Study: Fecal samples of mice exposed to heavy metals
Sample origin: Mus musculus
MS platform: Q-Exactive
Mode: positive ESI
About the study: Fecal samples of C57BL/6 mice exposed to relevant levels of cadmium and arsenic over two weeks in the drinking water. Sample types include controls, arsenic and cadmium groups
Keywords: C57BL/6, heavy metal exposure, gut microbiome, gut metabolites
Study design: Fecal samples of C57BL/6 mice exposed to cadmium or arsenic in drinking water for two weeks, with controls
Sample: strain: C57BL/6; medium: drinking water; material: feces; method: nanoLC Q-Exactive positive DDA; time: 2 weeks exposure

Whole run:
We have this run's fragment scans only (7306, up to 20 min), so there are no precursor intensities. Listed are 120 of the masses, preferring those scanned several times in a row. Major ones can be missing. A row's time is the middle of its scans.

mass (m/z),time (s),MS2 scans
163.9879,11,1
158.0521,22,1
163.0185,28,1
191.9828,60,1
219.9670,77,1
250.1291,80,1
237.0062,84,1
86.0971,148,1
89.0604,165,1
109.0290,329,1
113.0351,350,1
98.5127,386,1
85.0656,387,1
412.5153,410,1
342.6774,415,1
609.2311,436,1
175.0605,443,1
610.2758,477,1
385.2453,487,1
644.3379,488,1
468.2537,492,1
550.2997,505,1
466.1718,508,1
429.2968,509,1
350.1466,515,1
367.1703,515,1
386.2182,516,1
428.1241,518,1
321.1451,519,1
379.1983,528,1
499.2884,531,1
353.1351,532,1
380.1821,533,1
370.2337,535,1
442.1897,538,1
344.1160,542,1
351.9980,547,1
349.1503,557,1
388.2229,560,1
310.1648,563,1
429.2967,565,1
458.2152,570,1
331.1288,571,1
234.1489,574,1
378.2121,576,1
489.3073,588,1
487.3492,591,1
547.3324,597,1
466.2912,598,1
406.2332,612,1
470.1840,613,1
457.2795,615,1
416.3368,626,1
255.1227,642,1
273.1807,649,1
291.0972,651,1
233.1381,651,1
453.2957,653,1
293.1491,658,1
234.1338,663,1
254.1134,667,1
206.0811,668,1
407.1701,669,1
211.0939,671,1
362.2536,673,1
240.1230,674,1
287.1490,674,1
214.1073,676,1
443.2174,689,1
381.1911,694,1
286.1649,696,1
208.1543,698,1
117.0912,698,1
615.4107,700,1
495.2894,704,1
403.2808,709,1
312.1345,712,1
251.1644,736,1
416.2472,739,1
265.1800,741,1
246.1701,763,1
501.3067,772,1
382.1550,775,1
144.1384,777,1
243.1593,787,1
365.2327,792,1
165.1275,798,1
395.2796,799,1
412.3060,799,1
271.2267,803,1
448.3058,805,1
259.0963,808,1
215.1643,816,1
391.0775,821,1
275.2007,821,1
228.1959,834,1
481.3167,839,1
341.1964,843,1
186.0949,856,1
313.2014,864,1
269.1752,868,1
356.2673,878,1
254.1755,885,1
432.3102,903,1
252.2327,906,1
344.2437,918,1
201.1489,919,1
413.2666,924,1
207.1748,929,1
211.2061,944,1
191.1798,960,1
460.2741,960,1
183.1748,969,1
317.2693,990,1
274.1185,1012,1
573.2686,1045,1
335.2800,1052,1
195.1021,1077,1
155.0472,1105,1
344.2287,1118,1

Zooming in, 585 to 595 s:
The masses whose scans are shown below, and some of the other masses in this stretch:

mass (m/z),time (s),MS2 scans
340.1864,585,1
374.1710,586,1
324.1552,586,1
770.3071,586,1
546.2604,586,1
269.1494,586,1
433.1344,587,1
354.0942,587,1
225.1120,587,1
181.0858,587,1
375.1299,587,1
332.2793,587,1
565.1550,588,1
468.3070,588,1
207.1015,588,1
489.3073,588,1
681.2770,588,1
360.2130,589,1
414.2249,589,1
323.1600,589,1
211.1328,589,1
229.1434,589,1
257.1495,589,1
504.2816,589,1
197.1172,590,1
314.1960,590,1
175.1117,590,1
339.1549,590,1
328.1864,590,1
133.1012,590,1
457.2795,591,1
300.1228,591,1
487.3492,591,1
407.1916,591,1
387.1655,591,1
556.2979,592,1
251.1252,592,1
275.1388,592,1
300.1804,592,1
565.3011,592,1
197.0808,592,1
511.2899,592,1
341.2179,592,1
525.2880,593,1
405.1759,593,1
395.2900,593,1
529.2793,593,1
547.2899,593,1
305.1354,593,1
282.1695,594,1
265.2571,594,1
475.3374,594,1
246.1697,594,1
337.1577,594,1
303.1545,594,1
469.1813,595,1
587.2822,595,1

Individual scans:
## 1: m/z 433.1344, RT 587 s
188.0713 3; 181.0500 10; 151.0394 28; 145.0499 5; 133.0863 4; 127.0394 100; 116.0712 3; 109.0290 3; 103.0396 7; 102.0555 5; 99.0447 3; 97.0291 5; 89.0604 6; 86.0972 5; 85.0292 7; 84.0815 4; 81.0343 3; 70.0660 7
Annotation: Ion C18H25O12+, likely [M+H]+ of C18H24O12; structure open. Likely class: Saccharolipids.
Peaks:
  85.0292: C4H5O2+
  89.0604: C4H9O2+
  97.0291: C5H5O2+
  103.0396: C4H7O3+
  127.0394: C6H7O3+
  145.0499: C6H9O4+
  151.0394: C8H7O3+
  181.0500: C9H9O4+

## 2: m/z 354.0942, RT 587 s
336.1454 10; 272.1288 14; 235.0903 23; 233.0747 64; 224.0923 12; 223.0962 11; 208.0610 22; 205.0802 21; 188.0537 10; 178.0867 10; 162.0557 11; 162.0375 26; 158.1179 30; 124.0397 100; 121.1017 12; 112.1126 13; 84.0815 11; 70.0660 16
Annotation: Low-mass fragments fit 121.1017 C9H13+, 112.1126 C7H14N+, 84.0815 C5H10N+, 70.0660 C4H8N+. Often a marker: 70.0660 (proline immonium); isomers are possible.

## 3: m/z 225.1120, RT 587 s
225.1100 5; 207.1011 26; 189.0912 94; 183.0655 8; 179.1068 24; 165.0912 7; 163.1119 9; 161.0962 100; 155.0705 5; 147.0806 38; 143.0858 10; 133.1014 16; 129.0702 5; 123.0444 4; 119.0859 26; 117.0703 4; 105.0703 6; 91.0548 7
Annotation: Ion C12H17O4+, likely [M+H]+ of C12H16O4; structure open.
Peaks:
  91.0548: C7H7+
  105.0703: C8H9+
  119.0859: C9H11+
  123.0444: C7H7O2+
  129.0702: C10H9+
  133.1014: C10H13+ (C2H4O4 lost)
  143.0858: C11H11+
  147.0806: C10H11O+ (C2H6O3 lost)
  155.0705: C8H11O3+ (C4H6O lost)
  161.0962: C11H13O+ (CH2O2 + H2O lost)
  163.1119: C11H15O+ (CH2O3 lost)
  165.0912: C10H13O2+ (C2H4O2 lost)
  179.1068: C11H15O2+ (CH2O2 lost)
  183.0655: C9H11O4+ (C3H6 lost)
  189.0912: C12H13O2+ (2 H2O lost)

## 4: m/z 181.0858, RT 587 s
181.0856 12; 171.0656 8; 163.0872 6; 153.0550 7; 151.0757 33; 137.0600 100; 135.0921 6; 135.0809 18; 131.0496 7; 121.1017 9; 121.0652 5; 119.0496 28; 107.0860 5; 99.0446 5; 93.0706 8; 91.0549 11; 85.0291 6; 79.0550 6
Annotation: Ion formula C10H13O3+; adduct and structure open.
Peaks:
  79.0550: C6H7+
  85.0291: C4H5O2+ (C6H8O lost)
  91.0549: C7H7+ (C3H6O3 lost)
  93.0706: C7H9+ (C3H4O3 lost)
  99.0446: C5H7O2+ (C5H6O lost)
  107.0860: C8H11+ (C2H2O3 lost)
  119.0496: C8H7O+ (C2H6O2 lost)
  121.0652: C8H9O+ (C2H4O2 lost)
  131.0496: C9H7O+
  135.0809: C9H11O+ (CH2O2 lost)
  137.0600: C8H9O2+ (C2H4O lost)
  151.0757: C9H11O2+ (CH2O lost)
  153.0550: C8H9O3+ (C2H4 lost)
  181.0856: C10H13O3+ (precursor)

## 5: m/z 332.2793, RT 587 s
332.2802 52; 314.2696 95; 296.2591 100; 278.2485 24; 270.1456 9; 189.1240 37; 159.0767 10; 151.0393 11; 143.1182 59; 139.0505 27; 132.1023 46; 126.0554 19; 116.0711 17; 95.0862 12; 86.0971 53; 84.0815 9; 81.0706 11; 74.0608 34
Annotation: Ion C18H38NO4+, likely [M+H]+ of C18H37NO4; structure open.
Peaks:
  74.0608: C3H8NO+
  81.0706: C6H9+
  84.0815: C5H10N+
  86.0971: C5H12N+
  95.0862: C7H11+
  116.0711: C5H10NO2+
  126.0554: C6H8NO2+
  132.1023: C6H14NO2+
  278.2485: C18H32NO+ (3 H2O lost)
  296.2591: C18H34NO2+ (2 H2O lost)
  314.2696: C18H36NO3+ (H2O lost)
  332.2802: C18H38NO4+ (precursor)

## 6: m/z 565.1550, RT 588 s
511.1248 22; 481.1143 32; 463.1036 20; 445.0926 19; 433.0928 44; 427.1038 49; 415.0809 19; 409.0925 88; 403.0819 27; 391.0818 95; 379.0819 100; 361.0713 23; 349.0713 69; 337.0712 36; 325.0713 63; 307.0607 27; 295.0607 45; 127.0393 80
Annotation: Ion formula C26H29O14+; adduct and structure open. Likely class: Flavonoids.
Peaks:
  127.0393: C6H7O3+
  295.0607: C17H11O5+
  307.0607: C18H11O5+
  325.0713: C18H13O6+
  337.0712: C19H13O6+
  403.0819: C23H15O7+
  415.0809: C24H15O7+
  427.1038: C22H19O9+
  433.0928: C24H17O8+
  445.0926: C25H17O8+
  463.1036: C25H19O9+
  481.1143: C25H21O10+
  511.1248: C26H23O11+ (3 H2O lost)

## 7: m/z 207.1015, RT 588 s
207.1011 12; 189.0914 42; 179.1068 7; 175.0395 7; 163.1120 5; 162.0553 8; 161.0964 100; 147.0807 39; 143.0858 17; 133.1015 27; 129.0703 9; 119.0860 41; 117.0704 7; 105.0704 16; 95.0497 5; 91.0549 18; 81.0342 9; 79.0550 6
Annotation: Ion formula C12H15O3+; adduct and structure open.
Peaks:
  79.0550: C6H7+
  81.0342: C5H5O+
  91.0549: C7H7+
  95.0497: C6H7O+
  105.0704: C8H9+
  117.0704: C9H9+ (C3H6O3 lost)
  119.0860: C9H11+ (C3H4O3 lost)
  129.0703: C10H9+ (C2H6O3 lost)
  133.1015: C10H13+ (C2H2O3 lost)
  143.0858: C11H11+ (CH2O2 + H2O lost)
  147.0807: C10H11O+ (C2H4O2 lost)
  161.0964: C11H13O+ (CH2O2 lost)
  163.1120: C11H15O+ (CO2 lost)
  179.1068: C11H15O2+ (CO lost)
  189.0914: C12H13O2+ (H2O lost)
  207.1011: C12H15O3+ (precursor)

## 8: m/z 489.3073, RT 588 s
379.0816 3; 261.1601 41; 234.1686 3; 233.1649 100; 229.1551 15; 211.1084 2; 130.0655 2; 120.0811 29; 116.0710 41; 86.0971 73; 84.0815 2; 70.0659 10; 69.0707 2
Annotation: Ion formula C26H41N4O5+; adduct and structure open. Likely class: Polypeptides.
Peaks:
  70.0659: C4H8N+
  86.0971: C5H12N+
  116.0710: C5H10NO2+
  120.0811: C8H10N+
  229.1551: C11H21N2O3+
  233.1649: C14H21N2O+
  261.1601: C15H21N2O2+

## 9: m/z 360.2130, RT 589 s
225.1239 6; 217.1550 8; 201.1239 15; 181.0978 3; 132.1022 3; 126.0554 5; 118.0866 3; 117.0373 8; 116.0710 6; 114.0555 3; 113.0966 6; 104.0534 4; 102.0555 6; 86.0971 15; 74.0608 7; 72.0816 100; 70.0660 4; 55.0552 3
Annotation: Ion C16H30N3O6+, likely [M+H]+ of C16H29N3O6; structure open.
Peaks:
  72.0816: C4H10N+
  74.0608: C3H8NO+
  86.0971: C5H12N+
  102.0555: C4H8NO2+
  113.0966: C7H13O+
  116.0710: C5H10NO2+
  126.0554: C6H8NO2+
  201.1239: C9H17N2O3+
  217.1550: C10H21N2O3+
  225.1239: C11H17N2O3+

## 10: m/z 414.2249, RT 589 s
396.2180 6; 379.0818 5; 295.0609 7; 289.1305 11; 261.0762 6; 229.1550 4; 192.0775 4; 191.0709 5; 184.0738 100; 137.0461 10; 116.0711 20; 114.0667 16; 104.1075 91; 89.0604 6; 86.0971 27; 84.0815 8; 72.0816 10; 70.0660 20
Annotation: Ion C17H37NO8P+; neutral C17H36NO8P, RDBE 1; structure open.
Peaks:
  70.0660: C4H8N+
  72.0816: C4H10N+
  84.0815: C5H10N+
  86.0971: C5H12N+
  89.0604: C4H9O2+
  104.1075: C5H14NO+
  116.0711: C5H10NO2+
  184.0738: C5H15NO4P+
  191.0709: C11H11O3+
  396.2180: C17H35NO7P+ (H2O lost)

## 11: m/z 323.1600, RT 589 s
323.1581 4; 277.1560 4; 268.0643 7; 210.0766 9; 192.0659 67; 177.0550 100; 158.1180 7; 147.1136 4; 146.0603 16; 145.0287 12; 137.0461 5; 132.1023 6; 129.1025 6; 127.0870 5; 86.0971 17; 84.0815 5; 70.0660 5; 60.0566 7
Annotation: Ion C16H23N2O5+, likely [M+H]+ of C16H22N2O5; structure open.
Peaks:
  70.0660: C4H8N+
  84.0815: C5H10N+
  86.0971: C5H12N+
  127.0870: C6H11N2O+
  129.1025: C6H13N2O+
  132.1023: C6H14NO2+
  145.0287: C9H5O2+
  146.0603: C9H8NO+
  158.1180: C8H16NO2+
  177.0550: C10H9O3+
  192.0659: C10H10NO3+
  210.0766: C10H12NO4+
  323.1581: C16H23N2O5+ (precursor)

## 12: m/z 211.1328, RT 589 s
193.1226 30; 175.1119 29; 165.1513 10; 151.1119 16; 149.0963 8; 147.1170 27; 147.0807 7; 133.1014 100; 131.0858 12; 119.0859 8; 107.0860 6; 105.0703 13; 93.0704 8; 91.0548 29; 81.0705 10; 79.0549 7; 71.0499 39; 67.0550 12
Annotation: Ion formula C12H19O3+; adduct and structure open.
Peaks:
  67.0550: C5H7+
  71.0499: C4H7O+
  79.0549: C6H7+
  81.0705: C6H9+
  91.0548: C7H7+
  93.0704: C7H9+
  105.0703: C8H9+
  107.0860: C8H11+
  119.0859: C9H11+ (C3H8O3 lost)
  131.0858: C10H11+
  133.1014: C10H13+ (C2H6O3 lost)
  147.0807: C10H11O+
  147.1170: C11H15+ (CH2O2 + H2O lost)
  149.0963: C10H13O+ (C2H6O2 lost)
  151.1119: C10H15O+ (C2H4O2 lost)
  175.1119: C12H15O+ (2 H2O lost)
  193.1226: C12H17O2+ (H2O lost)

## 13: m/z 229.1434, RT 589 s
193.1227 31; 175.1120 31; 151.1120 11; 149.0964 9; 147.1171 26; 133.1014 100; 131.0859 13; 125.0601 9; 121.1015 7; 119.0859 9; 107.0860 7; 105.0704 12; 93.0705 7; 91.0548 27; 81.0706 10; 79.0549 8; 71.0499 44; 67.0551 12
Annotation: Ion C12H21O4+, likely [M+H]+ of C12H20O4; structure open.
Peaks:
  67.0551: C5H7+
  71.0499: C4H7O+
  79.0549: C6H7+
  81.0706: C6H9+
  91.0548: C7H7+
  93.0705: C7H9+
  105.0704: C8H9+
  107.0860: C8H11+
  119.0859: C9H11+
  121.1015: C9H13+
  125.0601: C7H9O2+
  131.0859: C10H11+
  133.1014: C10H13+
  147.1171: C11H15+
  149.0964: C10H13O+
  151.1120: C10H15O+ (C2H6O3 lost)
  175.1120: C12H15O+ (3 H2O lost)
  193.1227: C12H17O2+ (2 H2O lost)

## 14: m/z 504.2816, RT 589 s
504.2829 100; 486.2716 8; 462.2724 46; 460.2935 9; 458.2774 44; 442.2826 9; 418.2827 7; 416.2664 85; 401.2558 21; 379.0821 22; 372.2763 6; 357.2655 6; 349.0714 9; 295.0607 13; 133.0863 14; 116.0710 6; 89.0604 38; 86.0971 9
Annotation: Formula only (level 4): C24H41NO10, [M+H]+.
Peaks:
  86.0971: C5H12N+
  89.0604: C4H9O2+
  116.0710: C5H10NO2+
  133.0863: C6H13O3+
  357.2655: C20H37O5+
  372.2763: C20H38NO5+
  401.2558: C21H37O7+
  416.2664: C21H38NO7+ (C3H4O3 lost)
  418.2827: C21H40NO7+ (C3H2O3 lost)
  442.2826: C23H40NO7+ (CH2O3 lost)
  458.2774: C23H40NO8+ (CH2O2 lost)
  460.2935: C23H42NO8+ (CO2 lost)
  462.2724: C22H40NO9+ (C2H2O lost)
  486.2716: C24H40NO9+ (H2O lost)
  504.2829: C24H42NO10+ (precursor)

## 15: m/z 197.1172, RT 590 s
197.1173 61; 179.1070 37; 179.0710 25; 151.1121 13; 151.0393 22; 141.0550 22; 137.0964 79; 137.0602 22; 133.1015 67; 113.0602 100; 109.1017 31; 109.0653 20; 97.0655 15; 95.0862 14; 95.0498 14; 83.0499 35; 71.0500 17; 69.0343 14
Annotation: Ion C11H17O3+, likely [M+H]+ of C11H16O3; structure open.
Peaks:
  69.0343: C4H5O+
  71.0500: C4H7O+
  83.0499: C5H7O+
  95.0498: C6H7O+
  95.0862: C7H11+
  97.0655: C6H9O+
  109.0653: C7H9O+ (C4H8O2 lost)
  109.1017: C8H13+ (C3H4O3 lost)
  113.0602: C6H9O2+ (C5H8O lost)
  133.1015: C10H13+ (CH2O2 + H2O lost)
  137.0602: C8H9O2+ (C3H8O lost)
  137.0964: C9H13O+ (C2H4O2 lost)
  141.0550: C7H9O3+ (C4H8 lost)
  151.1121: C10H15O+ (CH2O2 lost)
  179.1070: C11H15O2+ (H2O lost)
  197.1173: C11H17O3+ (precursor)

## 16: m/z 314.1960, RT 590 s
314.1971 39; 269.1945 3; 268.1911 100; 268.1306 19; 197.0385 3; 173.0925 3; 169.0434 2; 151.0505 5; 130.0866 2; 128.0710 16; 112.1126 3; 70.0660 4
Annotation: Ion formula C16H28NO5+; adduct and structure open.
Peaks:
  128.0710: C6H10NO2+
  268.1306: C14H20O5+•
  268.1911: C15H26NO3+ (CH2O2 lost)
  314.1971: C16H28NO5+ (precursor)

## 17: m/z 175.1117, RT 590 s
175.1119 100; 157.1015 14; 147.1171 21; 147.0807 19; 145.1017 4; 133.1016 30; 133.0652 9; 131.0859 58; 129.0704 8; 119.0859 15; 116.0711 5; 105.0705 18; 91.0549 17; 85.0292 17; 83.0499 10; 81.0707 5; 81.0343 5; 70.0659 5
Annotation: Ion formula C12H15O+; adduct and structure open.
Peaks:
  81.0343: C5H5O+ (C7H10 lost)
  81.0707: C6H9+ (C6H6O lost)
  83.0499: C5H7O+ (C7H8 lost)
  91.0549: C7H7+ (C5H8O lost)
  105.0705: C8H9+ (C4H6O lost)
  119.0859: C9H11+ (C3H4O lost)
  129.0704: C10H9+ (C2H6O lost)
  131.0859: C10H11+ (C2H4O lost)
  133.0652: C9H9O+ (C3H6 lost)
  133.1016: C10H13+ (C2H2O lost)
  145.1017: C11H13+ (CH2O lost)
  147.0807: C10H11O+ (C2H4 lost)
  147.1171: C11H15+ (CO lost)
  157.1015: C12H13+ (H2O lost)
  175.1119: C12H15O+ (precursor)

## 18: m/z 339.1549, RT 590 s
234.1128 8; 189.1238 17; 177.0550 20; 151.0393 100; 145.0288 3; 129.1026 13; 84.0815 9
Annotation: Ion C16H23N2O6+, likely [M+H]+ of C16H22N2O6; structure open. Likely class: Carboxylic acids and derivatives.
Structure candidates for C16H22N2O6 [M+H]+, most likely first:
  COc1cccc(C(=O)NCCCCC(NC(C)=O)C(=O)O)c1O (in silico): 12%
  COc1cc(C(=O)NCCCCC(NC(C)=O)C(=O)O)ccc1O (in silico): 3%
  something else: 85%
Peaks:
  84.0815: C5H10N+
  129.1026: C6H13N2O+
  151.0393: C8H7O3+
  177.0550: C10H9O3+
  189.1238: C8H17N2O3+
  234.1128: C13H16NO3+

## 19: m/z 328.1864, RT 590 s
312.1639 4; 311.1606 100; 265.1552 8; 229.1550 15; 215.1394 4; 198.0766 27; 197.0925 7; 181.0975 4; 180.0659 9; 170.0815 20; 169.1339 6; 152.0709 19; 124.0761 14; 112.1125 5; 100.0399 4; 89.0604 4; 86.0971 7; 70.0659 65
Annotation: Ion formula C15H26N3O5+; adduct and structure open.
Peaks:
  70.0659: C4H8N+
  86.0971: C5H12N+
  89.0604: C4H9O2+
  100.0399: C4H6NO2+
  112.1125: C7H14N+
  124.0761: C7H10NO+
  152.0709: C8H10NO2+
  169.1339: C9H17N2O+
  170.0815: C8H12NO3+
  180.0659: C9H10NO3+
  197.0925: C9H13N2O3+
  198.0766: C9H12NO4+
  229.1550: C11H21N2O3+ (C4H5NO2 lost)
  265.1552: C14H21N2O3+ (CH5NO2 lost)
  311.1606: C15H23N2O5+ (NH3 lost)

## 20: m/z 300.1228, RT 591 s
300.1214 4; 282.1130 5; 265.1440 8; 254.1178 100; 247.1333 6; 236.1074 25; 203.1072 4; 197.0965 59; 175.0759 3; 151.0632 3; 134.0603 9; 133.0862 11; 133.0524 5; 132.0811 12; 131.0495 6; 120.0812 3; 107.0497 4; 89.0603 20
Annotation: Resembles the [M+H]+ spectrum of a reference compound (O=C(O)C(Cc1ccc(O)cc1)NC(C(=O)O)c1ccccc1, m/z 316.1179); the precursor differs by -O. 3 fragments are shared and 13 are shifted. Formula C17H17NO4, [M+H]+. Treat the relationship as a lead only.
Peaks:
  107.0497: C7H7O+
  120.0812: C8H10N+
  131.0495: C9H7O+
  132.0811: C9H10N+
  134.0603: C8H8NO+
  197.0965: C14H13O+
  236.1074: C16H14NO+ (CH2O2 + H2O lost)
  254.1178: C16H16NO2+ (CH2O2 lost)
  282.1130: C17H16NO3+ (H2O lost)
  300.1214: C17H18NO4+ (precursor)

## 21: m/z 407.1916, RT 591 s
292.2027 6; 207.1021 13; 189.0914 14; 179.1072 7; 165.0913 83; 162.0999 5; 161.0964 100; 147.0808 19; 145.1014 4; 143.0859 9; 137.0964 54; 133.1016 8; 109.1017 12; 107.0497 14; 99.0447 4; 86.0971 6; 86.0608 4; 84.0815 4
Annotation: [M+H]+ of C18H30O10; a weak lead is CC(=CC=CCC(C)C(O)CC(=O)O)C(=O)OCC(O)C(O)C(O)C(O)CO or something close to it.
Structure candidates for C18H30O10 [M+H]+, most likely first:
  CC(=CC=CCC(C)C(O)CC(=O)O)C(=O)OCC(O)C(O)C(O)C(O)CO: 47%
  something else: 53%
Peaks:
  107.0497: C7H7O+
  109.1017: C8H13+
  133.1016: C10H13+
  137.0964: C9H13O+
  143.0859: C11H11+
  147.0808: C10H11O+
  161.0964: C11H13O+
  165.0913: C10H13O2+
  179.1072: C11H15O2+
  189.0914: C12H13O2+
  207.1021: C12H15O3+

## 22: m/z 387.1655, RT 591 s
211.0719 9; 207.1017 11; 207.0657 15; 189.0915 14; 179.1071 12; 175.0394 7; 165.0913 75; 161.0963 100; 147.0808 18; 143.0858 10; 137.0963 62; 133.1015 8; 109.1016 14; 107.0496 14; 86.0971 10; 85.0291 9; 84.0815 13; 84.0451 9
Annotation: Precursor loses C6H12O6 to 207.1017. Low-mass fragments fit 143.0858 C11H11+, 133.1015 C10H13+, 109.1016 C8H13+, 86.0971 C5H12N+, 85.0291 C4H5O2+, 84.0815 C5H10N+, 84.0451 C4H6NO+.

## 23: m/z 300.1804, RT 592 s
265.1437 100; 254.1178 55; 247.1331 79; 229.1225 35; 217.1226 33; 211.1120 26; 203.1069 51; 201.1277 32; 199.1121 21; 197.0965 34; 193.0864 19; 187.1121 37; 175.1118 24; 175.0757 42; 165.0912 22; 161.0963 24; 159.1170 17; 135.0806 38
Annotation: Ion C15H26NO5+, likely [M+NH4]+ of C15H22O5; structure open.
Peaks:
  135.0806: C9H11O+
  159.1170: C12H15+
  161.0963: C11H13O+
  165.0912: C10H13O2+
  175.1118: C12H15O+
  187.1121: C13H15O+
  197.0965: C14H13O+
  199.1121: C14H15O+
  201.1277: C14H17O+
  203.1069: C13H15O2+
  211.1120: C15H15O+
  217.1226: C14H17O2+
  229.1225: C15H17O2+
  247.1331: C15H19O3+ (2 H2O + NH3 lost)
  265.1437: C15H21O4+ (H2O + NH3 lost)

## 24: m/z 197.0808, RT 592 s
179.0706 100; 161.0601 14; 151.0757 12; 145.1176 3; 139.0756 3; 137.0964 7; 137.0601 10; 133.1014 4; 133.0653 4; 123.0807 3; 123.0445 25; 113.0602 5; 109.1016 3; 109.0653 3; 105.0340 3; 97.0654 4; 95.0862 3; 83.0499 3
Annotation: Ion C10H13O4+, likely [M+H]+ of C10H12O4; structure open.
Peaks:
  113.0602: C6H9O2+ (C4H4O2 lost)
  123.0445: C7H7O2+ (C3H6O2 lost)
  137.0601: C8H9O2+ (C2H4O2 lost)
  151.0757: C9H11O2+ (CH2O2 lost)
  161.0601: C10H9O2+ (2 H2O lost)
  179.0706: C10H11O3+ (H2O lost)

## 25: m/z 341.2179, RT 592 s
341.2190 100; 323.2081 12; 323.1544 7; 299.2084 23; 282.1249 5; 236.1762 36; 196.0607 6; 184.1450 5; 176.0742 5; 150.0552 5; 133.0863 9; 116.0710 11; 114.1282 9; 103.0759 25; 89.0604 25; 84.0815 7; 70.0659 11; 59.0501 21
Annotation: Ion C16H29N4O4+, likely [M+H]+ of C16H28N4O4; structure open. Likely class: Carboxylic acids and derivatives.
Peaks:
  59.0501: C3H7O+
  70.0659: C4H8N+
  84.0815: C5H10N+
  103.0759: C5H11O2+
  114.1282: C7H16N+
  116.0710: C5H10NO2+
  150.0552: C8H8NO2+
  184.1450: C9H18N3O+
  196.0607: C9H10NO4+
  236.1762: C13H22N3O+
  299.2084: C14H27N4O3+ (C2H2O lost)
  323.2081: C16H27N4O3+ (H2O lost)
  341.2190: C16H29N4O4+ (precursor)

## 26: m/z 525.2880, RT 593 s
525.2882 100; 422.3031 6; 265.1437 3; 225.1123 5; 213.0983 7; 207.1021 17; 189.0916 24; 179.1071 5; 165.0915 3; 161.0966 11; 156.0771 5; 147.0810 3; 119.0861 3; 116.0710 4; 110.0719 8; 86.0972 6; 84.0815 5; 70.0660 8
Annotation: Low-mass fragments fit 156.0771 C6H10N3O2+, 119.0861 C9H11+, 116.0710 C5H10NO2+, 86.0972 C5H12N+, 84.0815 C5H10N+, 70.0660 C4H8N+. Often a marker: 86.0972 (leucine or isoleucine immonium), 84.0815 (lysine or pipecolate immonium), 70.0660 (proline immonium); isomers are possible.

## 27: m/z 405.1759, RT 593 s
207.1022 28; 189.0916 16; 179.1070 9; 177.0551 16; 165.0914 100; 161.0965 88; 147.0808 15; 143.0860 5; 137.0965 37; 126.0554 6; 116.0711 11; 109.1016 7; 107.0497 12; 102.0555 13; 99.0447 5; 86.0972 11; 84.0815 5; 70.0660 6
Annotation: Low-mass fragments fit 143.0860 C11H11+, 116.0711 C5H10NO2+, 109.1016 C8H13+, 107.0497 C7H7O+, 102.0555 C4H8NO2+, 86.0972 C5H12N+, 70.0660 C4H8N+.

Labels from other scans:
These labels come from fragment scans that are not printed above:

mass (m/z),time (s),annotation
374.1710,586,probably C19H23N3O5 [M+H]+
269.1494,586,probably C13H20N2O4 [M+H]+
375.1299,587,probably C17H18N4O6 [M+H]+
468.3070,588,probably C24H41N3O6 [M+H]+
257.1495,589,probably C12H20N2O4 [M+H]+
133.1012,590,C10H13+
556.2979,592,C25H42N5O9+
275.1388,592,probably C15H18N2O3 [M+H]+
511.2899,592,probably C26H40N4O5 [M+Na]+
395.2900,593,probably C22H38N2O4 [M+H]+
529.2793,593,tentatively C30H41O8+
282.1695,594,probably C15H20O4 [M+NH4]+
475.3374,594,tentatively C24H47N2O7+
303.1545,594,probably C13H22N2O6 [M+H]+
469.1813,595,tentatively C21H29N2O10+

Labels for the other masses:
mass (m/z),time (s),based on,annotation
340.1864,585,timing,probably [M+NH4]+ of the molecule that gives 323.1600 (C16H22N2O5)
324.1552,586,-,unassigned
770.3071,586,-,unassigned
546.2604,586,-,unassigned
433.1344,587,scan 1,probably C18H24O12 [M+H]+
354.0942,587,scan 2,unassigned
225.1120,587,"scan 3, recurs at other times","probably C12H16O4 [M+H]+ (perhaps background, or a peak's tail)"
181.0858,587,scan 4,C10H13O3+
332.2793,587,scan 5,probably C18H37NO4 [M+H]+
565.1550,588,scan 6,C26H29O14+
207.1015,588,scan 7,C12H15O3+
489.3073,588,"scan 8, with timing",probably [M+H]+ of the molecule that gives 511.2899 (C26H40N4O5)
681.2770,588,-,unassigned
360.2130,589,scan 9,probably C16H29N3O6 [M+H]+
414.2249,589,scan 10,C17H37NO8P+
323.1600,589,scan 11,probably C16H22N2O5 [M+H]+
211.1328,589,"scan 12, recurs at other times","C12H19O3+ (perhaps background, or a peak's tail)"
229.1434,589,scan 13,probably C12H20O4 [M+H]+
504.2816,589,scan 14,probably C24H41NO10 [M+H]+
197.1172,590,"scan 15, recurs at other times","probably C11H16O3 [M+H]+ (perhaps background, or a peak's tail)"
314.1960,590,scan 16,C16H28NO5+
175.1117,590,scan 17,C12H15O+
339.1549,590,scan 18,probably C16H22N2O6 [M+H]+
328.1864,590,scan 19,C15H26N3O5+
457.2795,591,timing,probably [2M+H]+ of the molecule that gives 229.1434 (C12H20O4)
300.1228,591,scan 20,probably C17H17NO4 [M+H]+
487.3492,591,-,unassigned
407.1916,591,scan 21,"tentatively CC(=CC=CCC(C)C(O)CC(=O)O)C(=O)OCC(O)C(O)C(O)C(O)CO or an isomer, C18H30O10 [M+H]+"
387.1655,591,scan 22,unassigned
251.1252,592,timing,probably [M+Na]+ of the molecule that gives 229.1434 (C12H20O4)
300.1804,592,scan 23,probably C15H22O5 [M+NH4]+
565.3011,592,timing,probably [2M+H]+ of the molecule that gives 300.1804 (C15H22O5)
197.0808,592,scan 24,probably C10H12O4 [M+H]+
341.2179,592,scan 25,probably C16H28N4O4 [M+H]+
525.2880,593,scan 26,unassigned
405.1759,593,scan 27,unassigned
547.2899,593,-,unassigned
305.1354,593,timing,probably [M+Na]+ of the molecule that gives 300.1804 (C15H22O5)
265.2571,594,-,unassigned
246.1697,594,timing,probably [M+NH4]+ of the molecule that gives 229.1434 (C12H20O4)
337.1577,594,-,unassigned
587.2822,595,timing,probably [2M+Na]+ of the molecule that gives 300.1804 (C15H22O5)

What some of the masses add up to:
- At 589 s, 2 masses probably come from one molecule, C16H22N2O5: 323.1600 [M+H]+ and 340.1864 [M+NH4]+.
- At 589 s, 4 masses probably come from one molecule, C12H20O4: 229.1434 [M+H]+, 251.1252 [M+Na]+, 246.1697 [M+NH4]+ and 457.2795 [2M+H]+.
- At 592 s, 4 masses probably come from one molecule, C15H22O5: 300.1804 [M+NH4]+, 305.1354 [M+Na]+, 565.3011 [2M+H]+ and 587.2822 [2M+Na]+.
- At 592 s, 2 masses probably come from one molecule, C26H40N4O5: 511.2899 [M+Na]+ and 489.3073 [M+H]+.